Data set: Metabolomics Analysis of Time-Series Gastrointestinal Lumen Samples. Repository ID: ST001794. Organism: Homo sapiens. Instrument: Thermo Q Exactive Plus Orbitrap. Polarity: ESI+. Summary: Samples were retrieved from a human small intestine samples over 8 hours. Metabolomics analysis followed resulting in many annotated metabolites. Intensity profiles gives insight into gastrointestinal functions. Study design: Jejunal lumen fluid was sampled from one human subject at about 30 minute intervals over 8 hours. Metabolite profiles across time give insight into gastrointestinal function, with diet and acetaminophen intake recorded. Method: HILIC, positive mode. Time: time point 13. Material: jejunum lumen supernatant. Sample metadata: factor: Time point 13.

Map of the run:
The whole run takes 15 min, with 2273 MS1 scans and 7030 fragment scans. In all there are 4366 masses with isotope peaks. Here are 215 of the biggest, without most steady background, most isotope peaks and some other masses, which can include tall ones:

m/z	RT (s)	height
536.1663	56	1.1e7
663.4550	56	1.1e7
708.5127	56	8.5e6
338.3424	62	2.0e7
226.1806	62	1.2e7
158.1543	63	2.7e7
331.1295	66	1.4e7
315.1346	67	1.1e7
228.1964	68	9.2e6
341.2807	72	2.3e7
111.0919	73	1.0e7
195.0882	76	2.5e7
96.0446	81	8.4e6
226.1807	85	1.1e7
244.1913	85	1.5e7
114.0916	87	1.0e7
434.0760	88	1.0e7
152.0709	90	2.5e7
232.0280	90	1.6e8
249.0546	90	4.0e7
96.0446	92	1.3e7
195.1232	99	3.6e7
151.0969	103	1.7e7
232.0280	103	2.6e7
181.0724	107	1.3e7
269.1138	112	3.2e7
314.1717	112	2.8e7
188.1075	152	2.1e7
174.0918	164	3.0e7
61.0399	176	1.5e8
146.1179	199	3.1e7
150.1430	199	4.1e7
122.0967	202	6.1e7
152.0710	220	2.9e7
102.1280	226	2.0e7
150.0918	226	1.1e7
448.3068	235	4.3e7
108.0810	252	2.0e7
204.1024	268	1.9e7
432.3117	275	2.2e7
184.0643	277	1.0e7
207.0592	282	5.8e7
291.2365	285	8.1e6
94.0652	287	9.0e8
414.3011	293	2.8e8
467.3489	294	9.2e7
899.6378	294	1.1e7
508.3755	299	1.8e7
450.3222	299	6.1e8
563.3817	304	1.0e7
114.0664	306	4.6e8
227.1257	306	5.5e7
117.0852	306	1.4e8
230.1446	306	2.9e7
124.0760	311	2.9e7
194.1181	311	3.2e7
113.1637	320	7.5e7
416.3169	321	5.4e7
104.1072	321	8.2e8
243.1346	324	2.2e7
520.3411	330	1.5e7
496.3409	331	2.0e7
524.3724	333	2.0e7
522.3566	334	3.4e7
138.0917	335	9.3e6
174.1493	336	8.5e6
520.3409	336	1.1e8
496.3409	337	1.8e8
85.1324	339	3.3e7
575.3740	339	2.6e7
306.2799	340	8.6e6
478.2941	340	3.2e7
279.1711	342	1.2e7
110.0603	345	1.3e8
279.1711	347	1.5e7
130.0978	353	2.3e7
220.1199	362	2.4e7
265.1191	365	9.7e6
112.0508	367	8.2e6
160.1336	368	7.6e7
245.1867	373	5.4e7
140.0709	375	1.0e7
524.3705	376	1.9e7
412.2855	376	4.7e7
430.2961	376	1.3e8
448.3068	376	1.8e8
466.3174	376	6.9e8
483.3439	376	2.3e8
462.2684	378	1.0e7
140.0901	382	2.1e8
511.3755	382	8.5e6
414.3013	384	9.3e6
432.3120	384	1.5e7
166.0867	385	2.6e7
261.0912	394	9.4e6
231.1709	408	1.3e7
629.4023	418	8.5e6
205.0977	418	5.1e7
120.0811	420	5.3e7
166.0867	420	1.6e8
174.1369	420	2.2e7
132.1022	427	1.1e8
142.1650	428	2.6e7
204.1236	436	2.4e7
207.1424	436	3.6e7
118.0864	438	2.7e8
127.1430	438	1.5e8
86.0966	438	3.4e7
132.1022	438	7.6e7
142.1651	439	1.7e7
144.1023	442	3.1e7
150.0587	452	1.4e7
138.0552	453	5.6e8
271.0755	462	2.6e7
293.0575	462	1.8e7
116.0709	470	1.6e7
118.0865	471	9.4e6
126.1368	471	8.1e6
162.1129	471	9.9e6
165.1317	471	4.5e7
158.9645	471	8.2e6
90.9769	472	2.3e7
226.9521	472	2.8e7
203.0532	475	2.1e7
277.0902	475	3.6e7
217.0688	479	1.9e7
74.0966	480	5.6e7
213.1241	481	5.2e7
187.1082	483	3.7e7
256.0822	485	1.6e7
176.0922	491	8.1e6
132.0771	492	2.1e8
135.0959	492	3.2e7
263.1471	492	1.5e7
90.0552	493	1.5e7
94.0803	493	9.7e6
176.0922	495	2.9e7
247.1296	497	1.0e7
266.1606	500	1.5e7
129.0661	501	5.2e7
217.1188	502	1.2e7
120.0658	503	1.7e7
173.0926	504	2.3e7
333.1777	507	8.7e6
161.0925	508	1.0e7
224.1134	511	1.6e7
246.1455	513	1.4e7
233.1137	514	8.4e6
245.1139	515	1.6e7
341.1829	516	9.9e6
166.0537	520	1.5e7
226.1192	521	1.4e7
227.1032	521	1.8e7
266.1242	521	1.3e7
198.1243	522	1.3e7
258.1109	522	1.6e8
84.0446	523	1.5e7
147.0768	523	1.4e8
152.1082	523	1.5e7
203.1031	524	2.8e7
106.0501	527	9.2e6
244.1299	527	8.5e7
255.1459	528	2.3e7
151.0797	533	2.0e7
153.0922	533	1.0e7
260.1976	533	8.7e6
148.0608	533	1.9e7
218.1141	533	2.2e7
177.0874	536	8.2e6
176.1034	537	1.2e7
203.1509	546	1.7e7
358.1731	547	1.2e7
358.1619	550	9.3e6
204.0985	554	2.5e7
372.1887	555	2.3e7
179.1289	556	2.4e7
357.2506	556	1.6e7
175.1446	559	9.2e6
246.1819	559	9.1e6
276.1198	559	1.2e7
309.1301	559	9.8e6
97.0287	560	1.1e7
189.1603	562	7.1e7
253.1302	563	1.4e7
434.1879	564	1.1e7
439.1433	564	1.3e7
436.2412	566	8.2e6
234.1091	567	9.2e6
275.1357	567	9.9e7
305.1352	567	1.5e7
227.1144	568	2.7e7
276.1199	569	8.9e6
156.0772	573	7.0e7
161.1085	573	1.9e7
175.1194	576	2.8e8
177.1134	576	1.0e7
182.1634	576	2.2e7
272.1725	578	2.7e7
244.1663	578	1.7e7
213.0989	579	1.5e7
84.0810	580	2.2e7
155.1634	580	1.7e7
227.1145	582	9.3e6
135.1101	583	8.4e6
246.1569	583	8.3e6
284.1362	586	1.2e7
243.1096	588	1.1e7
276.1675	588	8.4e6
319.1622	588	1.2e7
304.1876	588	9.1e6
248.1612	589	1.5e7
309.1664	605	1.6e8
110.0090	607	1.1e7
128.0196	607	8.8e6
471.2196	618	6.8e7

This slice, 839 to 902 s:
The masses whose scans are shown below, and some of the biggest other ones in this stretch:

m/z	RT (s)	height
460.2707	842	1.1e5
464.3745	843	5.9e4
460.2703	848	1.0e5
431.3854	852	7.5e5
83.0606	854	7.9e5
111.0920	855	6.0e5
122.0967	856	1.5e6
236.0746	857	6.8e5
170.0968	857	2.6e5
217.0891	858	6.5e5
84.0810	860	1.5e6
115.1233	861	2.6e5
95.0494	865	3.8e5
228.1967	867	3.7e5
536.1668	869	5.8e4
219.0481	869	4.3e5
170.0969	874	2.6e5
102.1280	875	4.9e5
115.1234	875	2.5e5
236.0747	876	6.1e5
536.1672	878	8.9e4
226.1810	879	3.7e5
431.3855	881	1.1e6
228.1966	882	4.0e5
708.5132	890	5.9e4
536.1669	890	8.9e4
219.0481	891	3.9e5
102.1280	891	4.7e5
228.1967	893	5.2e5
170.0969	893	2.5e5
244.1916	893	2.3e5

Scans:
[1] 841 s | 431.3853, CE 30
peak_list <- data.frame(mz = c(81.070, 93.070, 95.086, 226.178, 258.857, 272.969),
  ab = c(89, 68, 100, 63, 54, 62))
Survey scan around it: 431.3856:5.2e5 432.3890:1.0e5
Ion formula probably C24H51N2O4+. A better scan would help confirm this.
Peak assignments: 81.070: C6H9+; 93.070: C7H9+; 95.086: C7H11+

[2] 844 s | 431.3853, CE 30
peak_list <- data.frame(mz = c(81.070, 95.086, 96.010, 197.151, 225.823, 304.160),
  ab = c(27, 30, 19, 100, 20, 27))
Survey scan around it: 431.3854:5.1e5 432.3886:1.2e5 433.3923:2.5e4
Ion formula probably C24H51N2O4+. A better scan would help confirm this. Much of the strong signal is not assigned to this ion.

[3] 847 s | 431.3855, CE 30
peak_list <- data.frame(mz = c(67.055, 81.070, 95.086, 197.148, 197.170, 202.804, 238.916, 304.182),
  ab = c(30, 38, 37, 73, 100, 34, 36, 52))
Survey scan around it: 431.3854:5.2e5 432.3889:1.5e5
Ion formula probably C24H51N2O4+. A better scan would help confirm this. Much of the strong signal is not assigned to this ion.

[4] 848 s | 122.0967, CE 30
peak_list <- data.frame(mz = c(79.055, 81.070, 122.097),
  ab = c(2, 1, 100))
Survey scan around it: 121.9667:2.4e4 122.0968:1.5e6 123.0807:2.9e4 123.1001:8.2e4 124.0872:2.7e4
The ion is C8H12N+. A better scan would help confirm this.
Peak assignments: 79.055: C6H7+; 81.070: C6H9+; 122.097: C8H12N+ precursor

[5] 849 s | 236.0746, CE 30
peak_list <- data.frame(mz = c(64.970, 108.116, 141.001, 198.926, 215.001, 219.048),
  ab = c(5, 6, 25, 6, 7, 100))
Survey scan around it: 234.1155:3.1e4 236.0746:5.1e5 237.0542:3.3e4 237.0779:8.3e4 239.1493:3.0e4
Ion formula probably C12H14NO2S+.
Peak assignments: 64.970: HO2S+; 141.001: C6H5O2S+; 219.048: C12H11O2S+

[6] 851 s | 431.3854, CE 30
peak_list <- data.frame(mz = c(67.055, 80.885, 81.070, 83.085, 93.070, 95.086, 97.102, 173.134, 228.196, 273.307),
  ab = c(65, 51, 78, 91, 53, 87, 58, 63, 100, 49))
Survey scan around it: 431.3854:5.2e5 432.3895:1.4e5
Ion formula probably C24H51N2O4+. A better scan would help confirm this.
Peak assignments: 67.055: C5H7+; 81.070: C6H9+; 83.085: C6H11+; 93.070: C7H9+; 95.086: C7H11+; 97.102: C7H13+; 228.196: C13H26NO2+

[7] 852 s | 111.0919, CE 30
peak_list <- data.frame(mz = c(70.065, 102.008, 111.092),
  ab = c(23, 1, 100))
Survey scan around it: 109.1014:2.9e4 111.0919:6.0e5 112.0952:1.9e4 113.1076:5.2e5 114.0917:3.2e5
The ion is C6H11N2+. A better scan would help confirm this.
Peak assignments: 70.065: C4H8N+; 111.092: C6H11N2+ precursor

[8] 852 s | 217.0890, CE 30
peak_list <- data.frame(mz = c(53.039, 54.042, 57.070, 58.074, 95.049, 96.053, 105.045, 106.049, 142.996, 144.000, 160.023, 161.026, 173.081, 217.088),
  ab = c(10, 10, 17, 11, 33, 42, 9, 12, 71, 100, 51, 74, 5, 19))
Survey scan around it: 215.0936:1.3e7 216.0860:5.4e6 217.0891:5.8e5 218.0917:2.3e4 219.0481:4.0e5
Reads as magnesium adduct ion (MgC4H16N3O4Na+).

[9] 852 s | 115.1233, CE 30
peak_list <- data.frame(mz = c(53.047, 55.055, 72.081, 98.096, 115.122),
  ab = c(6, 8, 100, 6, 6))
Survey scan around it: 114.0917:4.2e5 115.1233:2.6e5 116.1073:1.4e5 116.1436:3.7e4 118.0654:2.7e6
Ion C6H15N2+, likely [M+H]+ of C6H14N2; structure open.
Peak assignments: 55.055: C4H7+; 72.081: C4H10N+; 98.096: C6H12N+

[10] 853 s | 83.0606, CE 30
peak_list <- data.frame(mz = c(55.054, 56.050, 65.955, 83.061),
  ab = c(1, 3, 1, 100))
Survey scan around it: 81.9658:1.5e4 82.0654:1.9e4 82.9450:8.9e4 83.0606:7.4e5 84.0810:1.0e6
Ion C4H7N2+, likely [M+H]+ of C4H6N2; structure open.
Peak assignments: 56.050: C3H6N+; 83.061: C4H7N2+ precursor
Chance of each structure for C4H6N2 [M+H]+: Fomepizole, Cc1cn[nH]c1 0.33; 1-Methylimidazole, Cn1ccnc1 0.04; 2-Methylimidazole, Cc1ncc[nH]1 0.04; none of these 0.59

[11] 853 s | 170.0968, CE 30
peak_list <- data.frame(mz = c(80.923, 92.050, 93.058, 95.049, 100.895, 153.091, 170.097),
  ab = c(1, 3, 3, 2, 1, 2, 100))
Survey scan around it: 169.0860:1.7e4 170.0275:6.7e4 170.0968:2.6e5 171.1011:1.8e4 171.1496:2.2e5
The ion is C12H12N+.

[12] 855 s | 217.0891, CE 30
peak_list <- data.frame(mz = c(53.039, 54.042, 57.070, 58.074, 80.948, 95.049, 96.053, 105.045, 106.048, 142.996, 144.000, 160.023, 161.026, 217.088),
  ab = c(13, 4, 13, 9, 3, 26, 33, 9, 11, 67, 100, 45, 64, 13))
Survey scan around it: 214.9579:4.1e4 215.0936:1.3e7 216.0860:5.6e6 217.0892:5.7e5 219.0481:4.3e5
Reads as magnesium adduct ion (MgC4H16N3O4Na+).

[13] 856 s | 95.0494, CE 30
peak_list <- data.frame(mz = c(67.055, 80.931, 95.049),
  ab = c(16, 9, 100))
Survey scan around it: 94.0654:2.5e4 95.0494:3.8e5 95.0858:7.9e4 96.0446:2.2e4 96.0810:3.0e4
[M+H]+ of C6H6O; best candidate, uncertain: Phenol, Oc1ccccc1. A better scan would help confirm this.
Peak assignments: 67.055: C5H7+; 95.049: C6H7O+ precursor
Chance of each structure for C6H6O [M+H]+: Phenol, Oc1ccccc1 0.64; bicyclo[2.2.0]hex-5-en-2-one, O=C1CC2C=CC12 0.03; none of these 0.33

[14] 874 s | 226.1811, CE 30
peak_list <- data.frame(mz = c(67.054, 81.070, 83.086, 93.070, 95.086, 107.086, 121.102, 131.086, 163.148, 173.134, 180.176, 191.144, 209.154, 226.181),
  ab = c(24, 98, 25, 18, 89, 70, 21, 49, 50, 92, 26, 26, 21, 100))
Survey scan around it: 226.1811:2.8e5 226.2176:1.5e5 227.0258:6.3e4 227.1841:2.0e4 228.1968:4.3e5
The ion is C13H24NO2+.
Peak assignments: 67.054: C5H7+; 81.070: C6H9+; 83.086: C6H11+; 93.070: C7H9+; 95.086: C7H11+; 107.086: C8H11+; 121.102: C9H13+; 131.086: C10H11+; 163.148: C12H19+; 173.134: C13H17+; 180.176: C12H22N+; 191.144: C13H19O+; 209.154: C13H21O2+; 226.181: C13H24NO2+ precursor

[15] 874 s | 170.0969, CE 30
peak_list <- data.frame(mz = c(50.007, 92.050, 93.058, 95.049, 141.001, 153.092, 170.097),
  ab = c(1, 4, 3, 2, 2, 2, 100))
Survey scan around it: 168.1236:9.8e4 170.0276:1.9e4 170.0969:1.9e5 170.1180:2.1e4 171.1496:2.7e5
The ion is C12H12N+.
Peak assignments: 92.050: C6H6N+; 93.058: C6H7N+•; 170.097: C12H12N+ precursor

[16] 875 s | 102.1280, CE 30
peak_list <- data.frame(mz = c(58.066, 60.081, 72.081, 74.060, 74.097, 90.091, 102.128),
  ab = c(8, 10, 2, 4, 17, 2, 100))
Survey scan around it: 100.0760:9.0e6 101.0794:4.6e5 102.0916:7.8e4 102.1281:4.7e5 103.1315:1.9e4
The ion is C6H16N+. Likely class: Organonitrogen compounds.
Peak assignments: 58.066: C3H8N+; 60.081: C3H10N+; 72.081: C4H10N+; 74.097: C4H12N+; 102.128: C6H16N+ precursor

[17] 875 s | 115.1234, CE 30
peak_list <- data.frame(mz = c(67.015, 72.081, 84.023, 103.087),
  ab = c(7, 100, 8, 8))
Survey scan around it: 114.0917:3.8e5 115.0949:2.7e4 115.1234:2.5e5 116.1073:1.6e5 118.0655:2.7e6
The ion is C6H15N2+.
Peak assignments: 72.081: C4H10N+

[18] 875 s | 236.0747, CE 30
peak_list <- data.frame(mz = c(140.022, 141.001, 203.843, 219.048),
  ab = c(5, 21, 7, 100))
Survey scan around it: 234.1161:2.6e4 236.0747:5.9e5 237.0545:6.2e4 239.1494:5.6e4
The ion is C12H14NO2S+.
Peak assignments: 141.001: C6H5O2S+; 219.048: C12H11O2S+

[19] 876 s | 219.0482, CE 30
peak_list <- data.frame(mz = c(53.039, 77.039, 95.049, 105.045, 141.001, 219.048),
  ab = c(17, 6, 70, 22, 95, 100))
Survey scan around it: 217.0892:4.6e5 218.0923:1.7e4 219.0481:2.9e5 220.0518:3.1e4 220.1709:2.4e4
Ion C12H11O2S+, likely [M+H]+ of C12H10O2S; structure open. Likely class: Benzene and substituted derivatives.
Peak assignments: 53.039: C4H5+; 77.039: C6H5+; 95.049: C6H7O+; 141.001: C6H5O2S+; 219.048: C12H11O2S+ precursor
Chance of each structure for C12H10O2S [M+H]+: Diphenylsulfone, O=S(=O)(c1ccccc1)c1ccccc1 0.47; none of these 0.53

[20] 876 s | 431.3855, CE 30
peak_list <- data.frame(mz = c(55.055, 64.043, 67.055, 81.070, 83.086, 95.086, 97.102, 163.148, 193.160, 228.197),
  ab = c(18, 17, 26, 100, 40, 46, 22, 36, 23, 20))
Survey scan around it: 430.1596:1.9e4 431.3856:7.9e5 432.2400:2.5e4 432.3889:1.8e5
Precursor ion composition C24H51N2O4+; no structure assigned.
Peak assignments: 55.055: C4H7+; 67.055: C5H7+; 81.070: C6H9+; 83.086: C6H11+; 95.086: C7H11+; 97.102: C7H13+; 163.148: C12H19+; 193.160: C13H21O+; 228.197: C13H26NO2+

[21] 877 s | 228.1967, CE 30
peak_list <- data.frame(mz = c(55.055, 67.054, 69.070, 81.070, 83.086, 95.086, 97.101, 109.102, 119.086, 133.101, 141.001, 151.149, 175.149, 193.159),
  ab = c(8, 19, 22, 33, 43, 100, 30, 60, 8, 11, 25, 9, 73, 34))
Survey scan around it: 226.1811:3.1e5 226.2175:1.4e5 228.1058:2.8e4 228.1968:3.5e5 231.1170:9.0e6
The ion is C13H26NO2+. Likely class: Fatty Acyls.
Peak assignments: 55.055: C4H7+; 67.054: C5H7+; 69.070: C5H9+; 81.070: C6H9+; 83.086: C6H11+; 95.086: C7H11+; 97.101: C7H13+; 109.102: C8H13+; 119.086: C9H11+; 133.101: C10H13+; 151.149: C11H19+; 175.149: C13H19+; 193.159: C13H21O+

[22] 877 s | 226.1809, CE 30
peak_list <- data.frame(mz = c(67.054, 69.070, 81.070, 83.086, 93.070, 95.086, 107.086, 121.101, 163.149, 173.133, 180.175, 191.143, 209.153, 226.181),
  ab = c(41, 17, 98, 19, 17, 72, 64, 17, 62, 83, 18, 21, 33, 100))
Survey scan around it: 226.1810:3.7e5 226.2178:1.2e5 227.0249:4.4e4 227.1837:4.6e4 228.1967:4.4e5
The ion is C13H24NO2+.
Peak assignments: 67.054: C5H7+; 69.070: C5H9+; 81.070: C6H9+; 83.086: C6H11+; 93.070: C7H9+; 95.086: C7H11+; 107.086: C8H11+; 121.101: C9H13+; 163.149: C12H19+; 173.133: C13H17+; 180.175: C12H22N+; 191.143: C13H19O+; 226.181: C13H24NO2+ precursor

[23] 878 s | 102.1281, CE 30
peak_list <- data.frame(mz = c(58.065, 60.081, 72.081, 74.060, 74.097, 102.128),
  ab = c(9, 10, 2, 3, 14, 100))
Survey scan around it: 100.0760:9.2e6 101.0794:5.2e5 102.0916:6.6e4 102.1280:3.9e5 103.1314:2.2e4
The ion is C6H16N+.
Peak assignments: 58.065: C3H8N+; 60.081: C3H10N+; 72.081: C4H10N+; 74.097: C4H12N+; 102.128: C6H16N+ precursor

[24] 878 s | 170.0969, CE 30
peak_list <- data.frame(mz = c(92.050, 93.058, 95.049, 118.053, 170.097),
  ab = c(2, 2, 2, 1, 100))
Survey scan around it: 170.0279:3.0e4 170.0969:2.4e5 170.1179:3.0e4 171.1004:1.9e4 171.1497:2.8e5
The ion is C12H12N+. Likely class: Benzene and substituted derivatives.
Peak assignments: 92.050: C6H6N+; 93.058: C6H7N+•; 170.097: C12H12N+ precursor

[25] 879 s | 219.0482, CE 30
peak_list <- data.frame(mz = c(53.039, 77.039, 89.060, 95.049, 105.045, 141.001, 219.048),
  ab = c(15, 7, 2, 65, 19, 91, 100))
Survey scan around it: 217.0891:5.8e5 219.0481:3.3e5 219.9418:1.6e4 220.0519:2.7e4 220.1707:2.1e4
The ion is C12H11O2S+. Likely class: Benzene and substituted derivatives.
Peak assignments: 53.039: C4H5+; 77.039: C6H5+; 95.049: C6H7O+; 141.001: C6H5O2S+; 219.048: C12H11O2S+ precursor

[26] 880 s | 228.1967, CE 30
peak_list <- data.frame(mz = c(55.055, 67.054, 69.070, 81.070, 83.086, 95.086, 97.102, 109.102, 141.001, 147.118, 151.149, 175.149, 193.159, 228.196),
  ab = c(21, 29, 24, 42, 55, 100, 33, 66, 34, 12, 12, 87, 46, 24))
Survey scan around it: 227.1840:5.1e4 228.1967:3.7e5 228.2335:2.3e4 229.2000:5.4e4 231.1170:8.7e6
The ion is C13H26NO2+.
Peak assignments: 55.055: C4H7+; 67.054: C5H7+; 69.070: C5H9+; 81.070: C6H9+; 83.086: C6H11+; 95.086: C7H11+; 97.102: C7H13+; 109.102: C8H13+; 147.118: C11H15+; 151.149: C11H19+; 175.149: C13H19+; 193.159: C13H21O+; 228.196: C13H26NO2+ precursor

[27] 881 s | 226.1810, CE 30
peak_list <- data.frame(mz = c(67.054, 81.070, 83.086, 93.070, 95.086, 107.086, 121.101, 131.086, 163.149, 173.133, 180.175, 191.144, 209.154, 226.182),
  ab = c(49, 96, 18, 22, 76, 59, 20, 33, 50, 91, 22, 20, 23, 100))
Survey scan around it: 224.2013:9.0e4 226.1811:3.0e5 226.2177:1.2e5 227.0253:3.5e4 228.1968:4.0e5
The ion is C13H24NO2+.
Peak assignments: 67.054: C5H7+; 81.070: C6H9+; 83.086: C6H11+; 93.070: C7H9+; 95.086: C7H11+; 107.086: C8H11+; 121.101: C9H13+; 131.086: C10H11+; 163.149: C12H19+; 173.133: C13H17+; 180.175: C12H22N+; 191.144: C13H19O+; 209.154: C13H21O2+; 226.182: C13H24NO2+ precursor

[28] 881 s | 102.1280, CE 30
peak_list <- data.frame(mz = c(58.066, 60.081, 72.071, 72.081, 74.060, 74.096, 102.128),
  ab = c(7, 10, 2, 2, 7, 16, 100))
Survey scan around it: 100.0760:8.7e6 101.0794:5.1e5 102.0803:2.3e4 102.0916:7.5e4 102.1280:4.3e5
The ion is C6H16N+. Likely class: Organonitrogen compounds.
Peak assignments: 58.066: C3H8N+; 60.081: C3H10N+; 72.081: C4H10N+; 74.096: C4H12N+; 102.128: C6H16N+ precursor

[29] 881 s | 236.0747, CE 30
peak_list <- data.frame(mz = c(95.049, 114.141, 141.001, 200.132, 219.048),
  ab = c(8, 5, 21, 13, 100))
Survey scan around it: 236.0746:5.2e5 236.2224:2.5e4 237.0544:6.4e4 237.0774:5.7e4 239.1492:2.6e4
C12H10O2S, seen as [M+NH4]+; assigned to Diphenylsulfone, O=S(=O)(c1ccccc1)c1ccccc1. Likely class: Benzene and substituted derivatives.
Peak assignments: 95.049: C6H7O+; 141.001: C6H5O2S+ from *S(=O)(=O)c1ccccc1; 219.048: C12H11O2S+
Chance of each structure for C12H10O2S [M+NH4]+: Diphenylsulfone, O=S(=O)(c1ccccc1)c1ccccc1 0.95; none of these 0.05

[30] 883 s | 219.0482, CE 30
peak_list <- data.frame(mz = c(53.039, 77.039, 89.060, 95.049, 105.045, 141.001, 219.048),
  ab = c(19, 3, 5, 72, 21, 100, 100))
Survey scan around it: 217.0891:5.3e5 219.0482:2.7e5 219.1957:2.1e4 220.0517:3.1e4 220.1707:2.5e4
The ion is C12H11O2S+.
Peak assignments: 53.039: C4H5+; 95.049: C6H7O+; 141.001: C6H5O2S+; 219.048: C12H11O2S+ precursor

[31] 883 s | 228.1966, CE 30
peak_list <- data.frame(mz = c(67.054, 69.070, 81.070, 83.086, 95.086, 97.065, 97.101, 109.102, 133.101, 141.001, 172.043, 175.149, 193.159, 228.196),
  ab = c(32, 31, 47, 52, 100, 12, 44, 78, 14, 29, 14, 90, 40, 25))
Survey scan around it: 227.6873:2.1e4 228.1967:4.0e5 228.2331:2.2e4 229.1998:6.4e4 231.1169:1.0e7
The ion is C13H26NO2+. Likely class: Fatty Acyls.
Peak assignments: 67.054: C5H7+; 69.070: C5H9+; 81.070: C6H9+; 83.086: C6H11+; 95.086: C7H11+; 97.065: C6H9O+; 97.101: C7H13+; 109.102: C8H13+; 133.101: C10H13+; 175.149: C13H19+; 193.159: C13H21O+; 228.196: C13H26NO2+ precursor

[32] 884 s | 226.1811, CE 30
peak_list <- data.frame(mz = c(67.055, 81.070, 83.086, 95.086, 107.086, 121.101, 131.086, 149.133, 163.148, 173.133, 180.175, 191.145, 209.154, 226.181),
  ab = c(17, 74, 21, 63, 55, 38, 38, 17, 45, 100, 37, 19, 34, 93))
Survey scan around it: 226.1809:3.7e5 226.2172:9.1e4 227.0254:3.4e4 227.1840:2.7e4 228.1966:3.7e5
The ion is C13H24NO2+.
Peak assignments: 67.055: C5H7+; 81.070: C6H9+; 83.086: C6H11+; 95.086: C7H11+; 107.086: C8H11+; 121.101: C9H13+; 131.086: C10H11+; 149.133: C11H17+; 163.148: C12H19+; 173.133: C13H17+; 180.175: C12H22N+; 209.154: C13H21O2+; 226.181: C13H24NO2+ precursor

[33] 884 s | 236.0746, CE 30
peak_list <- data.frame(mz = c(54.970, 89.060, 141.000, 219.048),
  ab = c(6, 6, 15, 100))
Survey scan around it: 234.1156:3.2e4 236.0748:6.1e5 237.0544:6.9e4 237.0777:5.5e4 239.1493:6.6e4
The ion is C12H14NO2S+.
Peak assignments: 141.000: C6H5O2S+; 219.048: C12H11O2S+

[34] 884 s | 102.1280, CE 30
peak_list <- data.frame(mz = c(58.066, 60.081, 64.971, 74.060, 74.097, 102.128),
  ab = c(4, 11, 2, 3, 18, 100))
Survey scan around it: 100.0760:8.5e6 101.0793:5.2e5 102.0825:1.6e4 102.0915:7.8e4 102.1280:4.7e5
The ion is C6H16N+. Likely class: Organonitrogen compounds.
Peak assignments: 58.066: C3H8N+; 60.081: C3H10N+; 74.097: C4H12N+; 102.128: C6H16N+ precursor

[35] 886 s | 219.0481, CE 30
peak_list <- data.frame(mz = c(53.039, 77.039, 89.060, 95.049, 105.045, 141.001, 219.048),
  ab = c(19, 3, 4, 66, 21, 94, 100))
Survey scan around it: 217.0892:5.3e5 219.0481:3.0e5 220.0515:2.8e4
The ion is C12H11O2S+. Likely class: Benzene and substituted derivatives.
Peak assignments: 53.039: C4H5+; 95.049: C6H7O+; 141.001: C6H5O2S+; 219.048: C12H11O2S+ precursor

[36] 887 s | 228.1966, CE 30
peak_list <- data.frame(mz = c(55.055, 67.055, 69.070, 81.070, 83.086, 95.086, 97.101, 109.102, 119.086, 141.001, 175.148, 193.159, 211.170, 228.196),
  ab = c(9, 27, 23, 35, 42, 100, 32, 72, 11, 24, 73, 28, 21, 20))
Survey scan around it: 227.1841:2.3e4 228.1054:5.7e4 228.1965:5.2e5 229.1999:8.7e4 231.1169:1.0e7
The ion is C13H26NO2+. Likely class: Fatty Acyls.
Peak assignments: 55.055: C4H7+; 67.055: C5H7+; 69.070: C5H9+; 81.070: C6H9+; 83.086: C6H11+; 95.086: C7H11+; 97.101: C7H13+; 109.102: C8H13+; 119.086: C9H11+; 175.148: C13H19+; 193.159: C13H21O+; 211.170: C13H23O2+; 228.196: C13H26NO2+ precursor

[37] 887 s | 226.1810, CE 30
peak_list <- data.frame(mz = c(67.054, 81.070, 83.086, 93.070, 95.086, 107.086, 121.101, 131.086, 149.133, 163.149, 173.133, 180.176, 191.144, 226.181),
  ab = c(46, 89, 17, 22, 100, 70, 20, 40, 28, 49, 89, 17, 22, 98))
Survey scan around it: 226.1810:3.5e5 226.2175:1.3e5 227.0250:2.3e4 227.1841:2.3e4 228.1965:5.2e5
The ion is C13H24NO2+.
Peak assignments: 67.054: C5H7+; 81.070: C6H9+; 83.086: C6H11+; 93.070: C7H9+; 95.086: C7H11+; 107.086: C8H11+; 121.101: C9H13+; 131.086: C10H11+; 149.133: C11H17+; 163.149: C12H19+; 173.133: C13H17+; 180.176: C12H22N+; 191.144: C13H19O+; 226.181: C13H24NO2+ precursor

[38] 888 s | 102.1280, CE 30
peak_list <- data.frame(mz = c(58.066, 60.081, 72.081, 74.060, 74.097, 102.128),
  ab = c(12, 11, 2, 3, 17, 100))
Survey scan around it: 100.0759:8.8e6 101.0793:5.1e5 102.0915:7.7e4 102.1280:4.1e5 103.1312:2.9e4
The ion is C6H16N+.
Peak assignments: 58.066: C3H8N+; 60.081: C3H10N+; 72.081: C4H10N+; 74.097: C4H12N+; 102.128: C6H16N+ precursor

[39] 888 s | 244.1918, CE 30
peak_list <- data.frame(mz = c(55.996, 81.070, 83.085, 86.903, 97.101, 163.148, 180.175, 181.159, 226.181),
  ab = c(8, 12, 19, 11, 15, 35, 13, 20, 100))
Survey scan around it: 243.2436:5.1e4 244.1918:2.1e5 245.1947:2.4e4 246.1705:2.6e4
The ion is C13H26NO3+. Likely class: Fatty Acyls.
Peak assignments: 81.070: C6H9+; 83.085: C6H11+; 97.101: C7H13+; 163.148: C12H19+; 180.175: C12H22N+; 181.159: C12H21O+; 226.181: C13H24NO2+

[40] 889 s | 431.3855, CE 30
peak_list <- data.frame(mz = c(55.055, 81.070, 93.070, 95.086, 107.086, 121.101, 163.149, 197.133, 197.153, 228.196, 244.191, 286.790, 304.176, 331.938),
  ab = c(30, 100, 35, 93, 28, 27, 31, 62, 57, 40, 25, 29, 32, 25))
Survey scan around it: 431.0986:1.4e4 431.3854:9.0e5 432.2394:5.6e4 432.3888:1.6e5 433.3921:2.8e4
Formula only (level 4): ion C24H51N2O4+; adduct uncertain.
Peak assignments: 55.055: C4H7+; 81.070: C6H9+; 93.070: C7H9+; 95.086: C7H11+; 107.086: C8H11+; 121.101: C9H13+; 163.149: C12H19+; 197.133: C15H17+; 197.153: C12H21O2+; 228.196: C13H26NO2+; 244.191: C13H26NO3+

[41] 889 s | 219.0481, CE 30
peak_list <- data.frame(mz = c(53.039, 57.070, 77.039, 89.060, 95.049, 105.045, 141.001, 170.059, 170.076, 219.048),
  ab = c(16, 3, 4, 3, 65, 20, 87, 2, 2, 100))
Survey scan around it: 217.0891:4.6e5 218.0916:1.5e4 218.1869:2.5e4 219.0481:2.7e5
Ion C12H11O2S+, likely [M+H]+ of C12H10O2S; structure open.
Peak assignments: 53.039: C4H5+; 77.039: C6H5+; 95.049: C6H7O+; 141.001: C6H5O2S+; 219.048: C12H11O2S+ precursor
Chance of each structure for C12H10O2S [M+H]+: Diphenylsulfone, O=S(=O)(c1ccccc1)c1ccccc1 0.47; none of these 0.53

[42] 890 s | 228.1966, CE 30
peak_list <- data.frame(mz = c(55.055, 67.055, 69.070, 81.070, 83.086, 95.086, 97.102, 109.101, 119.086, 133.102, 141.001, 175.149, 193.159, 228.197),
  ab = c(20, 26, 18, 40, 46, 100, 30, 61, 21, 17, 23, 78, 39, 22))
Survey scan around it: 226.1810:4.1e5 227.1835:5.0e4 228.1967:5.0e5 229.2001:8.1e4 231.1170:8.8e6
The ion is C13H26NO2+.
Peak assignments: 55.055: C4H7+; 67.055: C5H7+; 69.070: C5H9+; 81.070: C6H9+; 83.086: C6H11+; 95.086: C7H11+; 97.102: C7H13+; 109.101: C8H13+; 119.086: C9H11+; 133.102: C10H13+; 175.149: C13H19+; 193.159: C13H21O+; 228.197: C13H26NO2+ precursor

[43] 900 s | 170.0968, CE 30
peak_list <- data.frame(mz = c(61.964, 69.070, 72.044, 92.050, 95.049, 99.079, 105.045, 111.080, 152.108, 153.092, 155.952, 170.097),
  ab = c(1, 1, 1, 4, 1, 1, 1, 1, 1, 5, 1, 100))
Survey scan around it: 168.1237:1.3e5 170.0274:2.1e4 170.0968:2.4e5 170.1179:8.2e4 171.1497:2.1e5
The ion is C12H12N+.

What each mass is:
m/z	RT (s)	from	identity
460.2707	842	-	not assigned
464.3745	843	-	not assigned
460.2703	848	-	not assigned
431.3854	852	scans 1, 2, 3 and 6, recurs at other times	tentatively C24H51N2O4+ (perhaps background, or a peak's tail)
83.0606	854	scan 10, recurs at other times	probably C4H6N2 [M+H]+ (perhaps background, or a peak's tail)
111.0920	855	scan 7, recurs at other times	probably C6H11N2+ (perhaps background, or a peak's tail)
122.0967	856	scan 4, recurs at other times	probably C8H12N+ (perhaps background, or a peak's tail)
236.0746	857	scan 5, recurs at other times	tentatively C12H14NO2S+ (perhaps background, or a peak's tail)
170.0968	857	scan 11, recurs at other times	probably C12H12N+ (perhaps background, or a peak's tail)
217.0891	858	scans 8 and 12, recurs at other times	probably a magnesium adduct ion (perhaps background, or a peak's tail)
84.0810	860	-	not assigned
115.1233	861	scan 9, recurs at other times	probably C6H14N2 [M+H]+ (perhaps background, or a peak's tail)
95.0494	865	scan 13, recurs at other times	tentatively Phenol, C6H6O [M+H]+ (perhaps background, or a peak's tail)
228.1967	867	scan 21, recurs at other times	C13H26NO2+ (perhaps background, or a peak's tail)
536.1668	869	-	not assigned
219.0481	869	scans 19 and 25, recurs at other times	probably C12H10O2S [M+H]+ (perhaps background, or a peak's tail)
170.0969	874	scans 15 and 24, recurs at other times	C12H12N+ (perhaps background, or a peak's tail)
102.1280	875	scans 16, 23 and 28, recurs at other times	C6H16N+ (perhaps background, or a peak's tail)
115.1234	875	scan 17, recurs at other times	C6H15N2+ (perhaps background, or a peak's tail)
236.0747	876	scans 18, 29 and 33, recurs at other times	Diphenylsulfone, C12H10O2S [M+NH4]+, usually a lab contaminant (perhaps background, or a peak's tail)
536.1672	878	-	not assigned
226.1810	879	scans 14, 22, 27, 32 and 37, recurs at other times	C13H24NO2+ (perhaps background, or a peak's tail)
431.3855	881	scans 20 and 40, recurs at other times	C24H51N2O4+ (perhaps background, or a peak's tail)
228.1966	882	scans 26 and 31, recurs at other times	C13H26NO2+ (perhaps background, or a peak's tail)
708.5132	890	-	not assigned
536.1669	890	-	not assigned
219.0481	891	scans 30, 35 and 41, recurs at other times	probably C12H10O2S [M+H]+ (perhaps background, or a peak's tail)
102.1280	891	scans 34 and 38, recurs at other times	C6H16N+ (perhaps background, or a peak's tail)
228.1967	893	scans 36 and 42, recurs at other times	C13H26NO2+ (perhaps background, or a peak's tail)
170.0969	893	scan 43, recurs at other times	probably C12H12N+ (perhaps background, or a peak's tail)
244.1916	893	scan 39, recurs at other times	C13H26NO3+ (perhaps background, or a peak's tail)